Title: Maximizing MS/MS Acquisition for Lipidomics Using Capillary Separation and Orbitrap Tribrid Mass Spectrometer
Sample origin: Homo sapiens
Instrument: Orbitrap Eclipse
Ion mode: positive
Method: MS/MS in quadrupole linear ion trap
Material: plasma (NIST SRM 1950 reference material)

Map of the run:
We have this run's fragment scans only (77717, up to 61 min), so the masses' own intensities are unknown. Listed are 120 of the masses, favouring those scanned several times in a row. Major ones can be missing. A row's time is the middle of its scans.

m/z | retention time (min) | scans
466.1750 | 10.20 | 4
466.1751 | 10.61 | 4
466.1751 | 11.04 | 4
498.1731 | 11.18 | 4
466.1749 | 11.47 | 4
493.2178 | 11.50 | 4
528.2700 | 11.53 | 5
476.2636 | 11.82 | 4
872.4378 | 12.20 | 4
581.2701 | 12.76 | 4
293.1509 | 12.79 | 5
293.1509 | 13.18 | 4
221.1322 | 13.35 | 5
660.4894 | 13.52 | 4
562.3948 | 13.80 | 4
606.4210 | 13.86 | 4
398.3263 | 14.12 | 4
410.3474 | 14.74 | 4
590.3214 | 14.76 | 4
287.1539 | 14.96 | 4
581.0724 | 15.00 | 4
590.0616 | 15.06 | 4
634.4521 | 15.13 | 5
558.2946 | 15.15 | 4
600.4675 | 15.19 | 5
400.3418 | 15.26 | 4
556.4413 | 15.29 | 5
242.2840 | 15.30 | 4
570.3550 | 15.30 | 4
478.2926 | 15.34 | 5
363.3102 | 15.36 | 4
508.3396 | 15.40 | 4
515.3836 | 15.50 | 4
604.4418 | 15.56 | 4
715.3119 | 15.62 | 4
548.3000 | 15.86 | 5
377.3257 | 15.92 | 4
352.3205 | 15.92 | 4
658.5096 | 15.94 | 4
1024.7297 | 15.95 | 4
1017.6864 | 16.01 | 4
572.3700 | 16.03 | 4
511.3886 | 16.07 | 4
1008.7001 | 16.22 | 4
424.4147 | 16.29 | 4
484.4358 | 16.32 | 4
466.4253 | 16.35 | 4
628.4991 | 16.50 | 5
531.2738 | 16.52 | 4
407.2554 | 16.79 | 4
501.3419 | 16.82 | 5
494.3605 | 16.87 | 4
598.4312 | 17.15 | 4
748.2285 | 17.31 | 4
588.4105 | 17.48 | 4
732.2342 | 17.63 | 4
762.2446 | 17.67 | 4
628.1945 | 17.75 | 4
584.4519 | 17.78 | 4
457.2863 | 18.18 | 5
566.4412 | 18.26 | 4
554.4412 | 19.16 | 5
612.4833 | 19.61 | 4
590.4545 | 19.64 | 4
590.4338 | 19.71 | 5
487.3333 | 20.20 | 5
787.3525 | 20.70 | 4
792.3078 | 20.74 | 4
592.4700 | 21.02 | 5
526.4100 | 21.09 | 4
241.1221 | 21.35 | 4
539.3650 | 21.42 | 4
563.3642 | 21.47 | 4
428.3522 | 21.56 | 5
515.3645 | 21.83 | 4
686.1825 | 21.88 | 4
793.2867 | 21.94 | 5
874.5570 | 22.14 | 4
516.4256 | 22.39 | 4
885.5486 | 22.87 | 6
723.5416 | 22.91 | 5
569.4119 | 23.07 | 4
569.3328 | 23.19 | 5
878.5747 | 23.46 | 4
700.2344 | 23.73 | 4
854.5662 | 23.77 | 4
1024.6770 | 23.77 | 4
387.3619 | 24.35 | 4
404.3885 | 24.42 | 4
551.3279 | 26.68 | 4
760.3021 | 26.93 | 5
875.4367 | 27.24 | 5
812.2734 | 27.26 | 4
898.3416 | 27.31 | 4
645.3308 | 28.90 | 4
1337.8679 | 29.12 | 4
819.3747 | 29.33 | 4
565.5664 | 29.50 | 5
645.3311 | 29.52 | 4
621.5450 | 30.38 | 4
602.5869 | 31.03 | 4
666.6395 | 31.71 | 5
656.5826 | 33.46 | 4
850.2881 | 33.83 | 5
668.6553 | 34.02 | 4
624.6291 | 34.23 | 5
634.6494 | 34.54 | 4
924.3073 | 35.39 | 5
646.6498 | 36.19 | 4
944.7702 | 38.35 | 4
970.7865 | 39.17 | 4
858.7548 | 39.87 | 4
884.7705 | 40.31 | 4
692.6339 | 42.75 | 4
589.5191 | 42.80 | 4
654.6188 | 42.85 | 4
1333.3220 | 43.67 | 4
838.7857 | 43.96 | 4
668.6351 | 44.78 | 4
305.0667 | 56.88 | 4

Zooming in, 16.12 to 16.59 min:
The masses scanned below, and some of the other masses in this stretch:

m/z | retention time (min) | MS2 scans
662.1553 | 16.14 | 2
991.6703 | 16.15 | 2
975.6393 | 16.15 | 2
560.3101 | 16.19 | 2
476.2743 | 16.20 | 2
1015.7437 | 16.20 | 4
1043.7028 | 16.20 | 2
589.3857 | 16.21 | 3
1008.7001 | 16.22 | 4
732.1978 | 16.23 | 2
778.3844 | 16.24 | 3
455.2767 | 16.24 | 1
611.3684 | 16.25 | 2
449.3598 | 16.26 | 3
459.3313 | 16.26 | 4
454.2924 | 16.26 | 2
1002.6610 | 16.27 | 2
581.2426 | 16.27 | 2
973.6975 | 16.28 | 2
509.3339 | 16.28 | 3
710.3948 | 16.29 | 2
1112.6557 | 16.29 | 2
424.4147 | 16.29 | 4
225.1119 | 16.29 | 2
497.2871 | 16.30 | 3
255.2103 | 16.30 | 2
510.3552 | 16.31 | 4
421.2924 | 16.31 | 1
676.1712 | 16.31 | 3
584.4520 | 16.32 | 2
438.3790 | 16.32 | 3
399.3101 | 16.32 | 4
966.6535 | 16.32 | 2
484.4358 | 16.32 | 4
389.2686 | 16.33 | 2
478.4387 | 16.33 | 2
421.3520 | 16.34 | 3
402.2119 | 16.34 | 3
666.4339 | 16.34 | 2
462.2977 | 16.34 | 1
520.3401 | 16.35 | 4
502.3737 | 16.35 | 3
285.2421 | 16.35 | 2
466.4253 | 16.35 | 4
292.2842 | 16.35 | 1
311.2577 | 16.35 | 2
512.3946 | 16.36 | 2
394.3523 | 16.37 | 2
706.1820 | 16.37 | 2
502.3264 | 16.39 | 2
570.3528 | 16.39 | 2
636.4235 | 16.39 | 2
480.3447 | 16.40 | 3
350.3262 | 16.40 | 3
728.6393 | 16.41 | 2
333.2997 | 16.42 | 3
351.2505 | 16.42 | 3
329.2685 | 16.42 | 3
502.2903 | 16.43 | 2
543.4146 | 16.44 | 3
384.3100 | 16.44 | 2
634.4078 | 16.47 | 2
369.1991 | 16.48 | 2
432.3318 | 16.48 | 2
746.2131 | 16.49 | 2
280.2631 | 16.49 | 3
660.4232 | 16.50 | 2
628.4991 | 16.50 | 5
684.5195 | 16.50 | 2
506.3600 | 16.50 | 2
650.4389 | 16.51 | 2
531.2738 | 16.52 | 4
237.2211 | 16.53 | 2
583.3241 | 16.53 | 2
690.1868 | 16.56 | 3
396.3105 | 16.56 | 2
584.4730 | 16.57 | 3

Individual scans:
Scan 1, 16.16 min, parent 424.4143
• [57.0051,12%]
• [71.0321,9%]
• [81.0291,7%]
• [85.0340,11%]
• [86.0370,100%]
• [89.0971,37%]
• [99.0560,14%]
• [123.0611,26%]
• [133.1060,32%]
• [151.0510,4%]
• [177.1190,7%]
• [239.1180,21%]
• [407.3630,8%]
Best ion formula, uncertain: C27H54NO2+. This scan alone may not settle the call.

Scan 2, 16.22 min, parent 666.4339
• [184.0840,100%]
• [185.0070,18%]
Best ion formula, uncertain: C33H65NO10P+. Another ion of the same compound would help confirm this. Some main peaks are unassigned, so the spectrum may be mixed.

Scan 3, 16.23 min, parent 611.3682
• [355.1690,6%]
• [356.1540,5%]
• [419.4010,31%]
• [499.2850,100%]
Best ion formula, uncertain: C31H57NaO8P+. Another ion of the same compound would help confirm this.

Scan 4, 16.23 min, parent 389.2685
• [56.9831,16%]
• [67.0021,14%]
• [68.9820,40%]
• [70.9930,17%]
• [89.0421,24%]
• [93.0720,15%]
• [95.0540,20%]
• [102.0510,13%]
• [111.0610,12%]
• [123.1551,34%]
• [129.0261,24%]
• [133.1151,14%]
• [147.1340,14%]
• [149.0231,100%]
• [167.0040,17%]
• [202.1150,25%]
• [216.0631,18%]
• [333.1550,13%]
Best ion formula, uncertain: C24H37O4+. Some main peaks are unassigned, so the spectrum may be mixed.

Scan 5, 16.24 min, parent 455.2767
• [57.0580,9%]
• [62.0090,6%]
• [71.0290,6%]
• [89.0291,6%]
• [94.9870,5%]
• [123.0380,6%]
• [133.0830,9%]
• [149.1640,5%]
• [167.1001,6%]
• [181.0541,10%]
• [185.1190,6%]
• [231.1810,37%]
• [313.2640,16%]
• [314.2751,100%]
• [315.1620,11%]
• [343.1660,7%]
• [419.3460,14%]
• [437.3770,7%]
Best ion formula, uncertain: C26H40NaO5+. Another ion of the same compound would help confirm this.

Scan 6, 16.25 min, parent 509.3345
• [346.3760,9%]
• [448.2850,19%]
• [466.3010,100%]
Best ion formula, uncertain: C24H50N2O7P+. This scan alone may not settle the call.

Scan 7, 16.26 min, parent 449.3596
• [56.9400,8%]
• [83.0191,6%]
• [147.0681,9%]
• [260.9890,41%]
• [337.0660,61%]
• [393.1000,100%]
Best ion formula, uncertain: C26H50NaO4+. Another ion of the same compound would help confirm this. Some main peaks are unassigned, so the spectrum may be mixed.

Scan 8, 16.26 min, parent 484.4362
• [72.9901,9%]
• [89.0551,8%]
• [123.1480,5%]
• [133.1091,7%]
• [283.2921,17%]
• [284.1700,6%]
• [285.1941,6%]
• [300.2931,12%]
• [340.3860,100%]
Best ion formula, uncertain: C29H58NO4+. This scan alone may not settle the call. Some main peaks are unassigned, so the spectrum may be mixed.

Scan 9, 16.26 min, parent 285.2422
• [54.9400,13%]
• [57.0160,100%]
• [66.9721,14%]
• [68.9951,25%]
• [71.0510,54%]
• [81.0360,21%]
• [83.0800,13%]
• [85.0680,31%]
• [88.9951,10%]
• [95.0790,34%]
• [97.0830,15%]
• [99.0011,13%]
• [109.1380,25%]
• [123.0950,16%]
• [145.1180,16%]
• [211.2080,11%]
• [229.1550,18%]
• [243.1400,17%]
The ion is C17H33O3+. This scan alone may not settle the call. Some main peaks are unassigned, so the spectrum may be mixed.

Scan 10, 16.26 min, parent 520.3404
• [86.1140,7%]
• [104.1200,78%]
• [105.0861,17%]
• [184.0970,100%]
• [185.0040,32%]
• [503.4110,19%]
The ion is C26H51NO7P+. This scan alone may not settle the call.

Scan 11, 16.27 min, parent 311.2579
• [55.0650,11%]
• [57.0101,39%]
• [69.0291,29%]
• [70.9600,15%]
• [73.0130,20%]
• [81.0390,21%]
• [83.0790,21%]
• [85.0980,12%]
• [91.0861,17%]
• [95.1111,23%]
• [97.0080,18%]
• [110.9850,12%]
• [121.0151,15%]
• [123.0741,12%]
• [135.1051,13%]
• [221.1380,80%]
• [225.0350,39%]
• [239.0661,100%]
The ion is C19H35O3+. This scan alone may not settle the call. Some main peaks are unassigned, so the spectrum may be mixed.

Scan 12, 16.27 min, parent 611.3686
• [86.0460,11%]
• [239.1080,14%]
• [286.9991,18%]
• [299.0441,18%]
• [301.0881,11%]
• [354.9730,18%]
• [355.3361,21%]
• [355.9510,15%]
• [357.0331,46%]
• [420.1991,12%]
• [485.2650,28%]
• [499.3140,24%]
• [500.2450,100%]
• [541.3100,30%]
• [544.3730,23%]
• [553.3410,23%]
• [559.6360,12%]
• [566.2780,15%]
Best ion formula, uncertain: C31H57NaO8P+. Another ion of the same compound would help confirm this. Some main peaks are unassigned, so the spectrum may be mixed.

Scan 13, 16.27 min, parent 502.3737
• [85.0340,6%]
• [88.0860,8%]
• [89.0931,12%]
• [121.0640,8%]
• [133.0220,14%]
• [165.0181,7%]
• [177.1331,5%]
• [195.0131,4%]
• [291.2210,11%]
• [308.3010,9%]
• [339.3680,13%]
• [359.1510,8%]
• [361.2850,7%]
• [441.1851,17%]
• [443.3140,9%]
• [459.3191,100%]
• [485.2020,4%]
Best ion formula, uncertain: C27H52NO7+. Confidence 0.57.
Peak formulas, by exact mass: m/z 121.0640 C8H9O+; m/z 165.0181 C8H5O4+

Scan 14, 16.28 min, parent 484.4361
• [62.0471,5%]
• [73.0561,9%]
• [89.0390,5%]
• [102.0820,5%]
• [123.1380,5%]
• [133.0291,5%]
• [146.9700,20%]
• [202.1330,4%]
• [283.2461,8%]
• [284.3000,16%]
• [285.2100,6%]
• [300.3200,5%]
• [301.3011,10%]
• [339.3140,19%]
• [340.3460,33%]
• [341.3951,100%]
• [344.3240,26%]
Best ion formula, uncertain: C29H58NO4+. Some main peaks are unassigned, so the spectrum may be mixed.

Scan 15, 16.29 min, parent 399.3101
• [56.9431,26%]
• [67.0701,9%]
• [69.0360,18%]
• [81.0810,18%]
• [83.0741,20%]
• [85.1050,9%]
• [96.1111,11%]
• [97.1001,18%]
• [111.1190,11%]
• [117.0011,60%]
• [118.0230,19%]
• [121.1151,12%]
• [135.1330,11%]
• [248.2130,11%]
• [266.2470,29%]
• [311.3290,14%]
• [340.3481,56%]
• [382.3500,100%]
The ion is C23H43O5+. This scan alone may not settle the call. Some main peaks are unassigned, so the spectrum may be mixed.

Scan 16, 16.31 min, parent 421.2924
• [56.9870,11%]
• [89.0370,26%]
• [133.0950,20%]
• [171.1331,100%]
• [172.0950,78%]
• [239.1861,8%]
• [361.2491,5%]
The ion is C23H42NaO5+. Another ion of the same compound would help confirm this. Some main peaks are unassigned, so the spectrum may be mixed.

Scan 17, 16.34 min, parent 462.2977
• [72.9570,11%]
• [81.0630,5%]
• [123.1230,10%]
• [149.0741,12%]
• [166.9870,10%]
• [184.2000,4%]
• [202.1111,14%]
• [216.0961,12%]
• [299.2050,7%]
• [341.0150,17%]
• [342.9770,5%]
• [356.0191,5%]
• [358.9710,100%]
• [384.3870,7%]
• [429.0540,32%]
Best ion formula, uncertain: C23H45NO6P+. Another ion of the same compound would help confirm this. Some main peaks are unassigned, so the spectrum may be mixed.

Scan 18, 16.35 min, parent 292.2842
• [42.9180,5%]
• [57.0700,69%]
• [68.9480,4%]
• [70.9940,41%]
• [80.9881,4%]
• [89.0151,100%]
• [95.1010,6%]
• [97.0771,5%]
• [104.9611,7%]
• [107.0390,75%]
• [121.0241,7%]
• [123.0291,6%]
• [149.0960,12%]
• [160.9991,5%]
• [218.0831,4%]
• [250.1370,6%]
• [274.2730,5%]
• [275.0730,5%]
Formula: undetermined. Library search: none.

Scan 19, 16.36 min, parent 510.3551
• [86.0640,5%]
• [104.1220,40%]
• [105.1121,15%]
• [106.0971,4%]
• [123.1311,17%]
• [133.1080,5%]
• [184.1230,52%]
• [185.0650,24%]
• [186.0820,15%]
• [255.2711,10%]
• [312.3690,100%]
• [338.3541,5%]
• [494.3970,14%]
Best ion formula, uncertain: C25H53NO7P+.

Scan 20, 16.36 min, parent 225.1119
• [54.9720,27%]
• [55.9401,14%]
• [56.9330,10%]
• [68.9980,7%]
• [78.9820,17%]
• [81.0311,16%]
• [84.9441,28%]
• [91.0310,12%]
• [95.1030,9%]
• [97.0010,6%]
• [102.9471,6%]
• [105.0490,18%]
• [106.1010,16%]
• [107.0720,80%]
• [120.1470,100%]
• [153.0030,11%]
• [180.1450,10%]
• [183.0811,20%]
The ion is C12H17O4+. This scan alone may not settle the call. Some main peaks are unassigned, so the spectrum may be mixed.

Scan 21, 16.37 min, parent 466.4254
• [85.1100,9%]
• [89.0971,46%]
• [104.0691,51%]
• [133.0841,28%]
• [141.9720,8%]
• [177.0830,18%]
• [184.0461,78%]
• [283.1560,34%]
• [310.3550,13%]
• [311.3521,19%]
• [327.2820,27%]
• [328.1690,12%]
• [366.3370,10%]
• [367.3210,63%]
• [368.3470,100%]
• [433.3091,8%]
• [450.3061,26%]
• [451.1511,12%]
The ion is C29H56NO3+. This scan alone may not settle the call. Some main peaks are unassigned, so the spectrum may be mixed.

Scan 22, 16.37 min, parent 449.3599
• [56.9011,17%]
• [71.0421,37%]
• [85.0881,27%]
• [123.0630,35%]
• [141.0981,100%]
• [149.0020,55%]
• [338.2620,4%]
The ion is C26H50NaO4+. Another ion of the same compound would help confirm this. Some main peaks are unassigned, so the spectrum may be mixed.

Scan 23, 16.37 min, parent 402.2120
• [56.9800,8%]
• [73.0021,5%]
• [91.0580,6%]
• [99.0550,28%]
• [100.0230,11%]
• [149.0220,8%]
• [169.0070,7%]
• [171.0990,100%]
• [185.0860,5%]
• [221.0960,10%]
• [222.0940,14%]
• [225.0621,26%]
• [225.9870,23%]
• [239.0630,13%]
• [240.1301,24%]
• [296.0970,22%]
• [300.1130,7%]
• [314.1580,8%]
Reads as siloxane background ion. This scan alone may not settle the call. Confidence 0.93.

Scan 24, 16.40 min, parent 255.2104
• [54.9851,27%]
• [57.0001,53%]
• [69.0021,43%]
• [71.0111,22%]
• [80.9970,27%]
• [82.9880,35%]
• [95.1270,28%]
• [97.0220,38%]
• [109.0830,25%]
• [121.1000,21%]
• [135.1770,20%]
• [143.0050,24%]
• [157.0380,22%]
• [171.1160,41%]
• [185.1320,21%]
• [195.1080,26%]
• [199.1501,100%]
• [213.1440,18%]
Formula: undetermined. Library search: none.

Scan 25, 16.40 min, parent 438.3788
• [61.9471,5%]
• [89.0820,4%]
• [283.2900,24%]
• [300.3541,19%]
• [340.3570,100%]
The ion is C23H52NO6+. This scan alone may not settle the call. Confidence 0.93.
Peak formulas, by exact mass: m/z 340.3570 C22H46NO+

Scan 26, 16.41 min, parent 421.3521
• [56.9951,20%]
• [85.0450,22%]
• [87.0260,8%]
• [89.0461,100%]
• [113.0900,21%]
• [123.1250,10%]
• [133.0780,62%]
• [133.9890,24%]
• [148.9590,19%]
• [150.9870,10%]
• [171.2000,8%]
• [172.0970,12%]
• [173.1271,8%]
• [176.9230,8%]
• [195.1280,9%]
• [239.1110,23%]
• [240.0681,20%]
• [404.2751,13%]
The ion is C23H49O6+. This scan alone may not settle the call. Some main peaks are unassigned, so the spectrum may be mixed.

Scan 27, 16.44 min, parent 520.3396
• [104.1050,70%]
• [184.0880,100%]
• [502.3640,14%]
Best ion formula, uncertain: C26H51NO7P+. Confidence 0.79.

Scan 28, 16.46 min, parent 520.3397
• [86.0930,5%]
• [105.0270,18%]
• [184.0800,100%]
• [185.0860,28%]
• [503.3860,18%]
Best ion formula, uncertain: C26H51NO7P+.

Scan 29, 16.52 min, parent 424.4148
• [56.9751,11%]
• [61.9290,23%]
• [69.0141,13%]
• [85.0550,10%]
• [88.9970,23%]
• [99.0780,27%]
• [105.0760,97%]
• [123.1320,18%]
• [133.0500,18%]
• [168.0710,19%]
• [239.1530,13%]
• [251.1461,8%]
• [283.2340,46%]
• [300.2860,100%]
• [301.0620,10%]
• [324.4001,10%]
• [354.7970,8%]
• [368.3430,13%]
Best ion formula, uncertain: C27H54NO2+. This scan alone may not settle the call. Some main peaks are unassigned, so the spectrum may be mixed.

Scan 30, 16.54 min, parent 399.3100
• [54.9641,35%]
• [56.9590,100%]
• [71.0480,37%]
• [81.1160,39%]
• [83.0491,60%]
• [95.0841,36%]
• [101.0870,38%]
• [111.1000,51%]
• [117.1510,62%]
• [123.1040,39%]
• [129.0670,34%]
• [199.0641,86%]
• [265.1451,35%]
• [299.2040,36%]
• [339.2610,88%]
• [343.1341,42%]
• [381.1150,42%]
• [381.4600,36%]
Best ion formula, uncertain: C23H43O5+. This scan alone may not settle the call. Some main peaks are unassigned, so the spectrum may be mixed.

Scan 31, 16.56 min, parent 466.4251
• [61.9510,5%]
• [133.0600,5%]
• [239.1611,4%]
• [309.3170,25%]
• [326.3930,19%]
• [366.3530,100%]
Best ion formula, uncertain: C29H56NO3+. This scan alone may not settle the call.

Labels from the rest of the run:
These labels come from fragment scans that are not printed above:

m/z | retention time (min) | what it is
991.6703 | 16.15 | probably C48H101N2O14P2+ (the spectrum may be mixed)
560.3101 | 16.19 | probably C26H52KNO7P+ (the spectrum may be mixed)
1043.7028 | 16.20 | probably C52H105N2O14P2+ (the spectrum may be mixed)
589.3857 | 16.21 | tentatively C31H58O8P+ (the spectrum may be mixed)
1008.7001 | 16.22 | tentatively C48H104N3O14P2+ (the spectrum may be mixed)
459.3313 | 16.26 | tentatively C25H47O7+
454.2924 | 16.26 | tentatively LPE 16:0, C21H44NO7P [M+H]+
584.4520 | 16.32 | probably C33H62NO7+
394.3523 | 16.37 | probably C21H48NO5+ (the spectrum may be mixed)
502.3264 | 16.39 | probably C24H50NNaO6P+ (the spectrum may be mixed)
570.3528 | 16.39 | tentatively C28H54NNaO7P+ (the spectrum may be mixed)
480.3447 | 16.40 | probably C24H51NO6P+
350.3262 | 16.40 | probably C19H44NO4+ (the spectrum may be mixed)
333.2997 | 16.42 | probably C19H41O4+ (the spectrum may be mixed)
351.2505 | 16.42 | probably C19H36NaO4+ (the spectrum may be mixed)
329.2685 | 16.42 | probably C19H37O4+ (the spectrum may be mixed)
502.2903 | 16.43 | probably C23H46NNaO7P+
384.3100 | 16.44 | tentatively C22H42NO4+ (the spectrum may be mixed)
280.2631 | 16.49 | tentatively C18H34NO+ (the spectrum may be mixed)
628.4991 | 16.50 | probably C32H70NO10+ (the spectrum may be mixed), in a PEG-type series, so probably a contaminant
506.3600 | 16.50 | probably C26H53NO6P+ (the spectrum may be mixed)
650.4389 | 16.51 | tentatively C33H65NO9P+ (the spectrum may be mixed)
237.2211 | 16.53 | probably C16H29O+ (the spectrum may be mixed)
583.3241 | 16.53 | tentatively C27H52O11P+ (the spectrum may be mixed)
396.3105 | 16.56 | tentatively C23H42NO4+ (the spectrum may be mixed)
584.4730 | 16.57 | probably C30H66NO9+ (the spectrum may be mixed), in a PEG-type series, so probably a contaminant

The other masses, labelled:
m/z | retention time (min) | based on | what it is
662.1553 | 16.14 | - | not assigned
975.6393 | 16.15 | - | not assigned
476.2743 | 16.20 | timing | probably [M+Na]+ of the molecule that gives 454.2924 (tentatively LPE 16:0)
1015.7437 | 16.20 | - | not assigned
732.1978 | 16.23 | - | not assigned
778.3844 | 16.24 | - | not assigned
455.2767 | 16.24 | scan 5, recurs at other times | tentatively C26H40NaO5+ (perhaps background, or a peak's tail)
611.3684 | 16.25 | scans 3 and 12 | tentatively C31H57NaO8P+
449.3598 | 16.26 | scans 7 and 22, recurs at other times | tentatively C26H50NaO4+ (the spectrum may be mixed) (perhaps background, or a peak's tail)
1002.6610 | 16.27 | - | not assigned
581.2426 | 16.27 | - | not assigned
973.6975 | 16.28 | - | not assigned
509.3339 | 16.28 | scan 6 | tentatively C24H50N2O7P+
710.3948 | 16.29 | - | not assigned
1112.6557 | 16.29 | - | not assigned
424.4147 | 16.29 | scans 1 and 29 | tentatively C27H54NO2+
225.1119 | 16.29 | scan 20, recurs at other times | probably C12H17O4+ (the spectrum may be mixed) (perhaps background, or a peak's tail)
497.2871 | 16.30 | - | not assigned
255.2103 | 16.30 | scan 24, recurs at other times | not assigned (perhaps background, or a peak's tail)
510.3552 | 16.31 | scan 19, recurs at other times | tentatively C25H53NO7P+ (perhaps background, or a peak's tail)
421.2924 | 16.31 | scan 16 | probably C23H42NaO5+ (the spectrum may be mixed)
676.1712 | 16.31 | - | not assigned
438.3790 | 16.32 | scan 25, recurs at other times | probably C23H52NO6+ (perhaps background, or a peak's tail)
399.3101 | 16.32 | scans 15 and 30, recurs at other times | probably C23H43O5+ (the spectrum may be mixed) (perhaps background, or a peak's tail)
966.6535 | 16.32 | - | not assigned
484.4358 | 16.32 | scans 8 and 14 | tentatively C29H58NO4+ (the spectrum may be mixed)
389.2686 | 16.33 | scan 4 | tentatively C24H37O4+ (the spectrum may be mixed)
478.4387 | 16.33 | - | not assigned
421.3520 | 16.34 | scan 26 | probably C23H49O6+ (the spectrum may be mixed)
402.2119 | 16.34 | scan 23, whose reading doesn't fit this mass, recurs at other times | not assigned (perhaps background, or a peak's tail)
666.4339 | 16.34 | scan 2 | tentatively C33H65NO10P+ (the spectrum may be mixed)
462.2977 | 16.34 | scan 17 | tentatively C23H45NO6P+ (the spectrum may be mixed)
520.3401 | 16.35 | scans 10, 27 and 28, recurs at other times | probably C26H51NO7P+ (perhaps background, or a peak's tail)
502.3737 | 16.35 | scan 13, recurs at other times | tentatively C27H52NO7+ (perhaps background, or a peak's tail)
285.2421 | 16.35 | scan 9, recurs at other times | probably C17H33O3+ (the spectrum may be mixed) (perhaps background, or a peak's tail)
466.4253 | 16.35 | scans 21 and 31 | probably C29H56NO3+ (the spectrum may be mixed)
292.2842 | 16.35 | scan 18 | not assigned
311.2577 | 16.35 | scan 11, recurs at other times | probably C19H35O3+ (the spectrum may be mixed) (perhaps background, or a peak's tail)
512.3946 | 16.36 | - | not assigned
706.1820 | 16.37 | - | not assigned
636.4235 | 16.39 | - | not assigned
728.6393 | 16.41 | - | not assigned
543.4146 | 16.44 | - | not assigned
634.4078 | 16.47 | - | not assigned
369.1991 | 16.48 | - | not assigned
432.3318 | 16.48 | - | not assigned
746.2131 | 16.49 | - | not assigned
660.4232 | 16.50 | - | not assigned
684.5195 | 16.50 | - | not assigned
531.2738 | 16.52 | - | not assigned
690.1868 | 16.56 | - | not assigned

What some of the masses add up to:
- At 16.26 min, 2 masses probably come from one molecule, tentatively LPE 16:0 (C21H44NO7P): 454.2924 [M+H]+ and 476.2743 [M+Na]+.